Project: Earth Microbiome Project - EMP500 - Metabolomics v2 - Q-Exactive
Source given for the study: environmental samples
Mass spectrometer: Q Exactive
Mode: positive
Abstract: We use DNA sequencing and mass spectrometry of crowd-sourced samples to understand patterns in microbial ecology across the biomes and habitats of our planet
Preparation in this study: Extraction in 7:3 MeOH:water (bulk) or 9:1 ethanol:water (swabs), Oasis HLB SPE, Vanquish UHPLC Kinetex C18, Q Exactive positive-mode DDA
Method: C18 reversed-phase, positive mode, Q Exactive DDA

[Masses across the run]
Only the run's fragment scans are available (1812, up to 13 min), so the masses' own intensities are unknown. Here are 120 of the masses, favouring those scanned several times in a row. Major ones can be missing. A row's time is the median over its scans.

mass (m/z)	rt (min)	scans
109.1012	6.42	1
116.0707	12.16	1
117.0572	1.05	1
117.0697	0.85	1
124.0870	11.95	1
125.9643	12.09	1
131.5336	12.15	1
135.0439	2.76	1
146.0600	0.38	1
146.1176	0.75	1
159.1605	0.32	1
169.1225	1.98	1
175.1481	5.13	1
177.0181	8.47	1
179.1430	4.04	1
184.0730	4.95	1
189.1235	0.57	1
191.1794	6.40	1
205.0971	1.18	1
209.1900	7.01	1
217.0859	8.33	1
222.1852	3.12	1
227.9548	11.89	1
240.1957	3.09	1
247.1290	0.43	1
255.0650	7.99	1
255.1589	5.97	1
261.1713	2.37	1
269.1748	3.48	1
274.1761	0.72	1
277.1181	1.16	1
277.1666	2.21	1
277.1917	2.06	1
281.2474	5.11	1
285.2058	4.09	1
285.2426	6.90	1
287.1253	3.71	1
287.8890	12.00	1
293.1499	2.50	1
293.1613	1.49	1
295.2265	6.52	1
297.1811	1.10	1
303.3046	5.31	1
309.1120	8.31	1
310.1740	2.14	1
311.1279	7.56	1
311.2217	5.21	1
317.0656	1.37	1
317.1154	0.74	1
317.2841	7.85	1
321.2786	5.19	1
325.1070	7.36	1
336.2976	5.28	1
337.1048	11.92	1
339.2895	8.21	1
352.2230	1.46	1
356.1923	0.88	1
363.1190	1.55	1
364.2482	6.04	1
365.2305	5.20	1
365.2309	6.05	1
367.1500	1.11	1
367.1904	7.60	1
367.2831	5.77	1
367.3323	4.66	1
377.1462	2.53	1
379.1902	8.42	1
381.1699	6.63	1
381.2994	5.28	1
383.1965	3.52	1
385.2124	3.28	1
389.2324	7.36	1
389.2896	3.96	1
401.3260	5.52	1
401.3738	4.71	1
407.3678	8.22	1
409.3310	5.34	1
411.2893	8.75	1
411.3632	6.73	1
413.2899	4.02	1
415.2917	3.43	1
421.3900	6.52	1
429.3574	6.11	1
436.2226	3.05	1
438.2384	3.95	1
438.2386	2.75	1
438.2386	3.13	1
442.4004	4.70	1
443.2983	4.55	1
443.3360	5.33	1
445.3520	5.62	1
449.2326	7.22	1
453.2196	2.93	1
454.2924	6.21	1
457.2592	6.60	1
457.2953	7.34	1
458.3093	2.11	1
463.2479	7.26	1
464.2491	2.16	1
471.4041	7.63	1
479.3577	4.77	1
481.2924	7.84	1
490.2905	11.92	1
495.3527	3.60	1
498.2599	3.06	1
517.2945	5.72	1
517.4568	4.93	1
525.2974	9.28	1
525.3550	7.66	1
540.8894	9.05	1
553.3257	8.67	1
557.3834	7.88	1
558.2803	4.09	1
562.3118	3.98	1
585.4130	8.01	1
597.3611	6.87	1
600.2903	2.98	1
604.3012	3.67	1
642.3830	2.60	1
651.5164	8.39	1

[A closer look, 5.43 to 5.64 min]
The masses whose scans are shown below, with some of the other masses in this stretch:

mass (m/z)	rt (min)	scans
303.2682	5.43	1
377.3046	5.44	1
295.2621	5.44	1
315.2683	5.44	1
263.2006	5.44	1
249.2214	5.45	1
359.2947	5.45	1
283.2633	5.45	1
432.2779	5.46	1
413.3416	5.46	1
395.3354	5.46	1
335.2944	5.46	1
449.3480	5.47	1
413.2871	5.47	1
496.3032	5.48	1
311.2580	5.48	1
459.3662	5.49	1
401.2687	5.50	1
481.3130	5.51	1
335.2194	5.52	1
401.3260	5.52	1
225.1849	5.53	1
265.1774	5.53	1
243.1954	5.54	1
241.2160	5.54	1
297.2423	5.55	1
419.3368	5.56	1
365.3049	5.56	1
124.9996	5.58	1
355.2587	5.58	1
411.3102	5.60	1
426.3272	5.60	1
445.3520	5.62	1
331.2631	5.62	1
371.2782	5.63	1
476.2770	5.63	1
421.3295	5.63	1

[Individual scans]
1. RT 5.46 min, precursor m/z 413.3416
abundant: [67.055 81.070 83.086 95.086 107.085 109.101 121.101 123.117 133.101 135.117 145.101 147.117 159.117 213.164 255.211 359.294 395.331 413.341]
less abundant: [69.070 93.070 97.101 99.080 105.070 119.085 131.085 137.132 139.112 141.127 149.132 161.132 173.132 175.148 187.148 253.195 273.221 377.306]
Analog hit: 22R-hydroxycholesterol (LMST01010086) | CC(C)CCC(O)C(C)C1CCC2C3CC=C4CC(O)CCC4(C)C3CCC12C | [M+H-H2O]+ | delta +27.9949 | +CO. That gives C28H45O2+. The scaffold is a hypothesis.
Fragment ions: m/z 67.055 C5H7+ | m/z 69.070 C5H9+ | m/z 81.070 C6H9+ | m/z 83.086 C6H11+ | m/z 93.070 C7H9+ | m/z 95.086 C7H11+ | m/z 97.101 C7H13+ | m/z 99.080 C6H11O+ | m/z 105.070 C8H9+ | m/z 107.085 C8H11+ | m/z 109.101 C8H13+ | m/z 119.085 C9H11+ | m/z 131.085 C10H11+ | m/z 139.112 C9H15O+ | m/z 145.101 C11H13+ | m/z 147.117 C11H15+ | m/z 149.132 C11H17+ | m/z 159.117 C12H15+ | m/z 161.132 C12H17+ | m/z 173.132 C13H17+ | m/z 175.148 C13H19+ | m/z 187.148 C14H19+ | m/z 213.164 C16H21+ | m/z 255.211 C19H27+ | m/z 395.331 C28H43O+ loss of H2O | m/z 413.341 C28H45O2+ (precursor)

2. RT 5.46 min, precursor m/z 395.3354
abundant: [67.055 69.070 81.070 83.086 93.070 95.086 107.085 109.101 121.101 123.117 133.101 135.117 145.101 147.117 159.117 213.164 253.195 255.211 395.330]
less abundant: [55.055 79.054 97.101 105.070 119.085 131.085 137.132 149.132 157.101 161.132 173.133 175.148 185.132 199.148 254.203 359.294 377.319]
Small ions: 173.133 C13H17+, 161.132 C12H17+, 159.117 C12H15+, 157.101 C12H13+, 149.132 C11H17+, 147.117 C11H15+, 145.101 C11H13+, 137.132 C10H17+, 131.085 C10H11+, 119.085 C9H11+, 109.101 C8H13+, 107.085 C8H11+, 105.070 C8H9+, 97.101 C7H13+, 95.086 C7H11+, 93.070 C7H9+, 83.086 C6H11+, 81.070 C6H9+, 79.054 C6H7+, 69.070 C5H9+, 67.055 C5H7+, 55.055 C4H7+.

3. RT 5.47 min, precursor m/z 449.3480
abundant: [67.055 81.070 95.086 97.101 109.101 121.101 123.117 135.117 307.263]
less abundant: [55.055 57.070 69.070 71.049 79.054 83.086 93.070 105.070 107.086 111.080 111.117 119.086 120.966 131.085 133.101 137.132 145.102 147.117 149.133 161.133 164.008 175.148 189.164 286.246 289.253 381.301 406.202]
Formula candidates: C24H49O7+, score 0.36; C25H45N4O3+, score 0.15. Small ions: 161.133 C12H17+, 149.133 C11H17+, 147.117 C11H15+, 145.102 C11H13+, 137.132 C10H17+, 131.085 C10H11+, 119.086 C9H11+, 111.117 C8H15+, 111.080 C7H11O+, 109.101 C8H13+, 107.086 C8H11+, 105.070 C8H9+, 97.101 C7H13+, 95.086 C7H11+, 93.070 C7H9+, 83.086 C6H11+, 81.070 C6H9+, 79.054 C6H7+, 71.049 C4H7O+, 69.070 C5H9+, 67.055 C5H7+.

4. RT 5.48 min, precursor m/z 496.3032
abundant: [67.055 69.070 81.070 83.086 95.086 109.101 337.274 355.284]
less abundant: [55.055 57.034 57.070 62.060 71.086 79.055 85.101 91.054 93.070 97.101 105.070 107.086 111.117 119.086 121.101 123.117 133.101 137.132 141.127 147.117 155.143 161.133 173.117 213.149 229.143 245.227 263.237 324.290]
The ion is C23H47NO8P+. Class: Glycerophospholipids.
Fragment ions: m/z 55.055 C4H7+ | m/z 57.034 C3H5O+ | m/z 57.070 C4H9+ | m/z 62.060 C2H8NO+ | m/z 67.055 C5H7+ | m/z 69.070 C5H9+ | m/z 71.086 C5H11+ | m/z 79.055 C6H7+ | m/z 81.070 C6H9+ | m/z 83.086 C6H11+ | m/z 85.101 C6H13+ | m/z 91.054 C7H7+ | m/z 93.070 C7H9+ | m/z 95.086 C7H11+ | m/z 97.101 C7H13+ | m/z 105.070 C8H9+ | m/z 107.086 C8H11+ | m/z 109.101 C8H13+ | m/z 111.117 C8H15+ | m/z 119.086 C9H11+ | m/z 137.132 C10H17+ | m/z 141.127 C9H17O+ | m/z 147.117 C11H15+ | m/z 155.143 C10H19O+ | m/z 161.133 C12H17+ | m/z 173.117 C9H17O3+ | m/z 213.149 C12H21O3+ | m/z 229.143 C12H21O4+ | m/z 245.227 C18H29+ | m/z 263.237 C18H31O+ | m/z 324.290 C20H38NO2+ | m/z 337.274 C21H37O3+ | m/z 355.284 C21H39O4+

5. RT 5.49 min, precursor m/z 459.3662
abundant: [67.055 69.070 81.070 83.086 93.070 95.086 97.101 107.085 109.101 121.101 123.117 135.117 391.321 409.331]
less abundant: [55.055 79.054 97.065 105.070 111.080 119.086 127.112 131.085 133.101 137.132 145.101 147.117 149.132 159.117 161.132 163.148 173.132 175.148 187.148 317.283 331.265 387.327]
Formula candidates: C30H51OS+, score 0.53. If C30H51OS+: fragments: 187.148 C14H19+, 175.148 C13H19+, 173.132 C13H17+, 163.148 C12H19+, 161.132 C12H17+, 159.117 C12H15+, 149.132 C11H17+, 147.117 C11H15+, 145.101 C11H13+, 137.132 C10H17+, 131.085 C10H11+, 127.112 C8H15O+, 119.086 C9H11+, 111.080 C7H11O+, 109.101 C8H13+, 107.085 C8H11+, 105.070 C8H9+, 97.101 C7H13+, 97.065 C6H9O+, 95.086 C7H11+, 93.070 C7H9+, 83.086 C6H11+, 81.070 C6H9+, 79.054 C6H7+, 69.070 C5H9+, 67.055 C5H7+, 55.055 C4H7+.

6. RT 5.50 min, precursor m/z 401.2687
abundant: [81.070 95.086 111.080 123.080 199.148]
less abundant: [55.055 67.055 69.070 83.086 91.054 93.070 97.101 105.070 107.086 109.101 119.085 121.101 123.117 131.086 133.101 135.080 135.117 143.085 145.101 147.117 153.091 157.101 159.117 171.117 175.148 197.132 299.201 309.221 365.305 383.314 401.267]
Likely formula C25H36O4 ([M+H]+, ion C25H37O4+).
Chance of each structure for C25H36O4 [M+H]+: CC(C(=O)O)C1CCC2(C)C3=C(CCC12C)C1(C)CCC(=O)C(C)(C=O)C1CC3 0.10 | CCC(=O)OC1(C(C)=O)CCC2C3CCC4=CC(=O)C(C)CC4(C)C3CCC21C 0.07 | CCC(=O)OC1(C(C)=O)CCC2C3CCC4=CC(=O)CC(C)C4(C)C3CCC21C 0.04 | other 0.79
Fragment ions: m/z 55.055 C4H7+ | m/z 67.055 C5H7+ | m/z 69.070 C5H9+ | m/z 81.070 C6H9+ | m/z 83.086 C6H11+ | m/z 91.054 C7H7+ | m/z 93.070 C7H9+ | m/z 95.086 C7H11+ | m/z 97.101 C7H13+ | m/z 105.070 C8H9+ | m/z 107.086 C8H11+ | m/z 109.101 C8H13+ | m/z 111.080 C7H11O+ | m/z 119.085 C9H11+ | m/z 123.080 C8H11O+ | m/z 131.086 C10H11+ | m/z 135.080 C9H11O+ | m/z 143.085 C11H11+ | m/z 145.101 C11H13+ | m/z 147.117 C11H15+ | m/z 153.091 C9H13O2+ | m/z 157.101 C12H13+ | m/z 159.117 C12H15+ | m/z 171.117 C13H15+ | m/z 175.148 C13H19+ | m/z 197.132 C15H17+ | m/z 199.148 C15H19+ | m/z 299.201 C20H27O2+ | m/z 309.221 C22H29O+ loss of C3H8O3 | m/z 401.267 C25H37O4+ (precursor)

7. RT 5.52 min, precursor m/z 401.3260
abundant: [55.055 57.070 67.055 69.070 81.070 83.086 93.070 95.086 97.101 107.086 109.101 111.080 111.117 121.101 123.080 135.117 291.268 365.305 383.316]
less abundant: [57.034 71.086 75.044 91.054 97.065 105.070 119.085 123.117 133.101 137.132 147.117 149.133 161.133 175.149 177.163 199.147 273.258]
Level 3: related to MG 18:1, with +C2H4O (+44.0262 Da). That gives C23H44O5 ([M+H]+). The formula is firmer than the structure.
Fragment ions: m/z 55.055 C4H7+ | m/z 57.034 C3H5O+ | m/z 57.070 C4H9+ | m/z 67.055 C5H7+ | m/z 69.070 C5H9+ | m/z 71.086 C5H11+ | m/z 81.070 C6H9+ | m/z 83.086 C6H11+ | m/z 93.070 C7H9+ | m/z 95.086 C7H11+ | m/z 97.065 C6H9O+ | m/z 97.101 C7H13+ | m/z 107.086 C8H11+ | m/z 109.101 C8H13+ | m/z 111.080 C7H11O+ | m/z 111.117 C8H15+ | m/z 123.080 C8H11O+ | m/z 137.132 C10H17+ | m/z 149.133 C11H17+ | m/z 177.163 C13H21+ | m/z 291.268 C20H35O+ | m/z 383.316 C23H43O4+ loss of H2O

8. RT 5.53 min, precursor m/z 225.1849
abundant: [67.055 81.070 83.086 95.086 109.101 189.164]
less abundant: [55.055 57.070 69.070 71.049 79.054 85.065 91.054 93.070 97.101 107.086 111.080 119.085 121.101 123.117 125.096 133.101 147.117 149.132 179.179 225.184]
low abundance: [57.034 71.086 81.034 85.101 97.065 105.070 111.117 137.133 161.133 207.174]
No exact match. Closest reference: FA 18:2;O ([M+H-H2O]+ 279.2319), shifted by -54.0470 (-C4H6). That gives C14H25O2+. Treat the relationship as a lead only.
Fragment ions: m/z 55.055 C4H7+ | m/z 57.034 C3H5O+ | m/z 57.070 C4H9+ | m/z 67.055 C5H7+ | m/z 69.070 C5H9+ | m/z 71.049 C4H7O+ | m/z 71.086 C5H11+ | m/z 79.054 C6H7+ | m/z 81.034 C5H5O+ | m/z 81.070 C6H9+ | m/z 83.086 C6H11+ | m/z 85.065 C5H9O+ | m/z 85.101 C6H13+ | m/z 91.054 C7H7+ | m/z 93.070 C7H9+ | m/z 95.086 C7H11+ | m/z 97.065 C6H9O+ | m/z 97.101 C7H13+ | m/z 105.070 C8H9+ | m/z 107.086 C8H11+ | m/z 109.101 C8H13+ | m/z 111.080 C7H11O+ | m/z 119.085 C9H11+ | m/z 137.133 C10H17+ loss of C4H8O2 | m/z 147.117 C11H15+ | m/z 149.132 C11H17+ loss of C3H8O2 | m/z 207.174 C14H23O+ loss of H2O | m/z 225.184 C14H25O2+ (precursor)

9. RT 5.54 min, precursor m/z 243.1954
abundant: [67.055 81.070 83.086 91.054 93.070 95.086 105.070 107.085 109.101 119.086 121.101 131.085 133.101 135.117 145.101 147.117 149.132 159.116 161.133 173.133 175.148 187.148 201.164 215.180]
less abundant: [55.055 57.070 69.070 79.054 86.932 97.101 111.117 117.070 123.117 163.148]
Best ion formula, uncertain: C14H27O3+.
Fragment ions: m/z 55.055 C4H7+ | m/z 57.070 C4H9+ | m/z 67.055 C5H7+ | m/z 69.070 C5H9+ | m/z 79.054 C6H7+ | m/z 81.070 C6H9+ | m/z 83.086 C6H11+ | m/z 91.054 C7H7+ | m/z 93.070 C7H9+ | m/z 95.086 C7H11+ | m/z 97.101 C7H13+ | m/z 105.070 C8H9+ | m/z 107.085 C8H11+ | m/z 109.101 C8H13+ | m/z 111.117 C8H15+ | m/z 117.070 C9H9+ | m/z 119.086 C9H11+ | m/z 131.085 C10H11+ | m/z 145.101 C11H13+ | m/z 147.117 C11H15+ | m/z 149.132 C11H17+ | m/z 159.116 C12H15+ | m/z 161.133 C12H17+ | m/z 163.148 C12H19+ | m/z 173.133 C13H17+ | m/z 175.148 C13H19+

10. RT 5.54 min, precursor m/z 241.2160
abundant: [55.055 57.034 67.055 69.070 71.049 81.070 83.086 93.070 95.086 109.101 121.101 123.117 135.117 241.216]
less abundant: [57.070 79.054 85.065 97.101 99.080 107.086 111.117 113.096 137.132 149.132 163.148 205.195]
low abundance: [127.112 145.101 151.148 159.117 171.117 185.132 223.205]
The ion is C15H29O2+.
Fragment ions: m/z 55.055 C4H7+ | m/z 57.034 C3H5O+ | m/z 57.070 C4H9+ | m/z 67.055 C5H7+ | m/z 69.070 C5H9+ | m/z 71.049 C4H7O+ | m/z 79.054 C6H7+ | m/z 81.070 C6H9+ | m/z 83.086 C6H11+ | m/z 85.065 C5H9O+ | m/z 93.070 C7H9+ | m/z 95.086 C7H11+ | m/z 97.101 C7H13+ | m/z 99.080 C6H11O+ | m/z 107.086 C8H11+ | m/z 109.101 C8H13+ | m/z 111.117 C8H15+ | m/z 113.096 C7H13O+ | m/z 127.112 C8H15O+ | m/z 137.132 C10H17+ | m/z 163.148 C12H19+ | m/z 205.195 C15H25+ loss of 2 H2O | m/z 223.205 C15H27O+ loss of H2O | m/z 241.216 C15H29O2+ (precursor)

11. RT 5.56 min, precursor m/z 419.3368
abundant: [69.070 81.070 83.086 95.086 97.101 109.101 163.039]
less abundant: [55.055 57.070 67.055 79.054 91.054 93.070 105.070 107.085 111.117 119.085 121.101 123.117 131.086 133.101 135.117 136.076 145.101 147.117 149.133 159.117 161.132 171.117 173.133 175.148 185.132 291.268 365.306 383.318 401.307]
The ion is C23H47O6+. Another ion of the same compound would help confirm this.
Fragment ions: m/z 55.055 C4H7+ | m/z 57.070 C4H9+ | m/z 67.055 C5H7+ | m/z 69.070 C5H9+ | m/z 79.054 C6H7+ | m/z 81.070 C6H9+ | m/z 83.086 C6H11+ | m/z 91.054 C7H7+ | m/z 93.070 C7H9+ | m/z 95.086 C7H11+ | m/z 97.101 C7H13+ | m/z 105.070 C8H9+ | m/z 107.085 C8H11+ | m/z 109.101 C8H13+ | m/z 111.117 C8H15+ | m/z 119.085 C9H11+ | m/z 131.086 C10H11+ | m/z 145.101 C11H13+ | m/z 147.117 C11H15+ | m/z 149.133 C11H17+ | m/z 159.117 C12H15+ | m/z 161.132 C12H17+ | m/z 171.117 C13H15+ | m/z 173.133 C13H17+ | m/z 175.148 C13H19+ | m/z 185.132 C14H17+ | m/z 291.268 C20H35O+ | m/z 365.306 C23H41O3+ loss of 3 H2O

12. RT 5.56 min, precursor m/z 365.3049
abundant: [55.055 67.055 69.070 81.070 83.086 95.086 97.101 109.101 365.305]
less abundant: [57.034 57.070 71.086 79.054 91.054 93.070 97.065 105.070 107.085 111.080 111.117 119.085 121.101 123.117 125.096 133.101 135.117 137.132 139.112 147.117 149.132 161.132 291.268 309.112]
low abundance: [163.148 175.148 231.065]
Elutes with scan 7, and the two masses fit one molecule, C23H44O5, as [M+H]+ there and [M+H-2H2O]+ here. That would make the ion C23H41O3+.
Fragment ions: m/z 55.055 C4H7+ | m/z 57.034 C3H5O+ | m/z 57.070 C4H9+ | m/z 67.055 C5H7+ | m/z 69.070 C5H9+ | m/z 71.086 C5H11+ | m/z 79.054 C6H7+ | m/z 81.070 C6H9+ | m/z 83.086 C6H11+ | m/z 91.054 C7H7+ | m/z 93.070 C7H9+ | m/z 95.086 C7H11+ | m/z 97.065 C6H9O+ | m/z 97.101 C7H13+ | m/z 105.070 C8H9+ | m/z 107.085 C8H11+ | m/z 109.101 C8H13+ | m/z 111.080 C7H11O+ | m/z 111.117 C8H15+ | m/z 119.085 C9H11+ | m/z 125.096 C8H13O+ | m/z 137.132 C10H17+ | m/z 139.112 C9H15O+ | m/z 147.117 C11H15+ | m/z 149.132 C11H17+ | m/z 161.132 C12H17+ | m/z 163.148 C12H19+ | m/z 175.148 C13H19+ | m/z 291.268 C20H35O+ loss of C3H6O2 | m/z 365.305 C23H41O3+ (precursor)

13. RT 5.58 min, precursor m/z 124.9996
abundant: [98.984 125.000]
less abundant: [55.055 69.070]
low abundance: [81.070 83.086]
The ion is C2H6O4P+. Possibly formed in the source.
Fragment ions: m/z 98.984 H4O4P+ loss of C2H2 | m/z 125.000 C2H6O4P+ (precursor)

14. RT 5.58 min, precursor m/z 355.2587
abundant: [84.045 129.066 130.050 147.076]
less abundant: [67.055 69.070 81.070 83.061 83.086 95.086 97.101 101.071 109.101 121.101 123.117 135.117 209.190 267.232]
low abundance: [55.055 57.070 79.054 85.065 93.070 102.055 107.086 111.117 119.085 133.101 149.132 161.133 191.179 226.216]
Likely formula C19H34N2O4 ([M+H]+, ion C19H35N2O4+). Class: Carboxylic acids and derivatives.
Fragment ions: m/z 55.055 C4H7+ | m/z 57.070 C4H9+ | m/z 67.055 C5H7+ | m/z 69.070 C5H9+ | m/z 81.070 C6H9+ | m/z 83.061 C4H7N2+ | m/z 83.086 C6H11+ | m/z 84.045 C4H6NO+ | m/z 93.070 C7H9+ | m/z 95.086 C7H11+ | m/z 97.101 C7H13+ | m/z 101.071 C4H9N2O+ | m/z 107.086 C8H11+ | m/z 109.101 C8H13+ | m/z 129.066 C5H9N2O2+ | m/z 130.050 C5H8NO3+ | m/z 147.076 C5H11N2O3+ | m/z 209.190 C14H25O+ | m/z 267.232 C17H31O2+ loss of C2H4N2O2

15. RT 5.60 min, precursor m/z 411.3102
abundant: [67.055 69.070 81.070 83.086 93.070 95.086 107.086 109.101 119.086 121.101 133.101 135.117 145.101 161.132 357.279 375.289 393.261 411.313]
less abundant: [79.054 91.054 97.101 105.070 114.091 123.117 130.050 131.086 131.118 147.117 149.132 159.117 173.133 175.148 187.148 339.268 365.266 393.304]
Precursor loses 2 H2O to 375.289, 3 H2O to 357.279. Small ions: 173.133 C13H17+, 161.132 C12H17+, 159.117 C12H15+, 149.132 C11H17+, 147.117 C11H15+, 145.101 C11H13+, 131.118 C6H15N2O+, 131.086 C10H11+, 130.050 C5H8NO3+, 119.086 C9H11+, 114.091 C6H12NO+, 109.101 C8H13+, 107.086 C8H11+, 105.070 C8H9+, 97.101 C7H13+, 95.086 C7H11+, 93.070 C7H9+, 91.054 C7H7+, 83.086 C6H11+, 81.070 C6H9+, 79.054 C6H7+, 69.070 C5H9+, 67.055 C5H7+.

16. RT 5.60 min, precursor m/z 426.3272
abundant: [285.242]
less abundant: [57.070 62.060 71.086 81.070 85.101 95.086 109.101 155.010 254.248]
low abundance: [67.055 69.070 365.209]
Small ions: 109.101 C8H13+, 95.086 C7H11+, 85.101 C6H13+, 81.070 C6H9+, 71.086 C5H11+, 62.060 C2H8NO+, 57.070 C4H9+.

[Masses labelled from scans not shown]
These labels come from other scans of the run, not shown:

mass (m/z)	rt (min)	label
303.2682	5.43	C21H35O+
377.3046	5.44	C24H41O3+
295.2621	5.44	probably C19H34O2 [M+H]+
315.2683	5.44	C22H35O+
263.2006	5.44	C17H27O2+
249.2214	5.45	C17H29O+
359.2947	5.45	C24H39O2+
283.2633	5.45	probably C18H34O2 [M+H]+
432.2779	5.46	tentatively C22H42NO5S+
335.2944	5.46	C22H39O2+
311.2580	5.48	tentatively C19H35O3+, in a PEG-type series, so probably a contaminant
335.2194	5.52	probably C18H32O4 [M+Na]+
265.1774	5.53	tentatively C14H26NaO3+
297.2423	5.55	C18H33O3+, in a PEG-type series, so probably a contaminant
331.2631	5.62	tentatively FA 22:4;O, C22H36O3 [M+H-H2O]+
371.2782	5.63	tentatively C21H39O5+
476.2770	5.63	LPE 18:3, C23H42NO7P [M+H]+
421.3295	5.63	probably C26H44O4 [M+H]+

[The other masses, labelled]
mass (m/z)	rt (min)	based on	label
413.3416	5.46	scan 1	C28H45O2+
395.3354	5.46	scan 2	unassigned
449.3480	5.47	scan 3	unassigned
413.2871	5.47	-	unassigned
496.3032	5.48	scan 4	C23H47NO8P+
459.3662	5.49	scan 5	unassigned
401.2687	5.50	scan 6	probably C25H36O4 [M+H]+
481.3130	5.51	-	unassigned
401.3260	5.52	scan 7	probably C23H44O5 [M+H]+
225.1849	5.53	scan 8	C14H25O2+
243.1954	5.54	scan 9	tentatively C14H27O3+
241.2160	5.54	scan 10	C15H29O2+, in a PEG-type series, so probably a contaminant
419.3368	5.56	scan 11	probably C23H47O6+
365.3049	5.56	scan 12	C23H41O3+, in a PEG-type series, so probably a contaminant
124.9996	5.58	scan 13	probably C2H6O4P+
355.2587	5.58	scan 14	probably C19H34N2O4 [M+H]+
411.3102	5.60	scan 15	unassigned
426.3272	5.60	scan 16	unassigned
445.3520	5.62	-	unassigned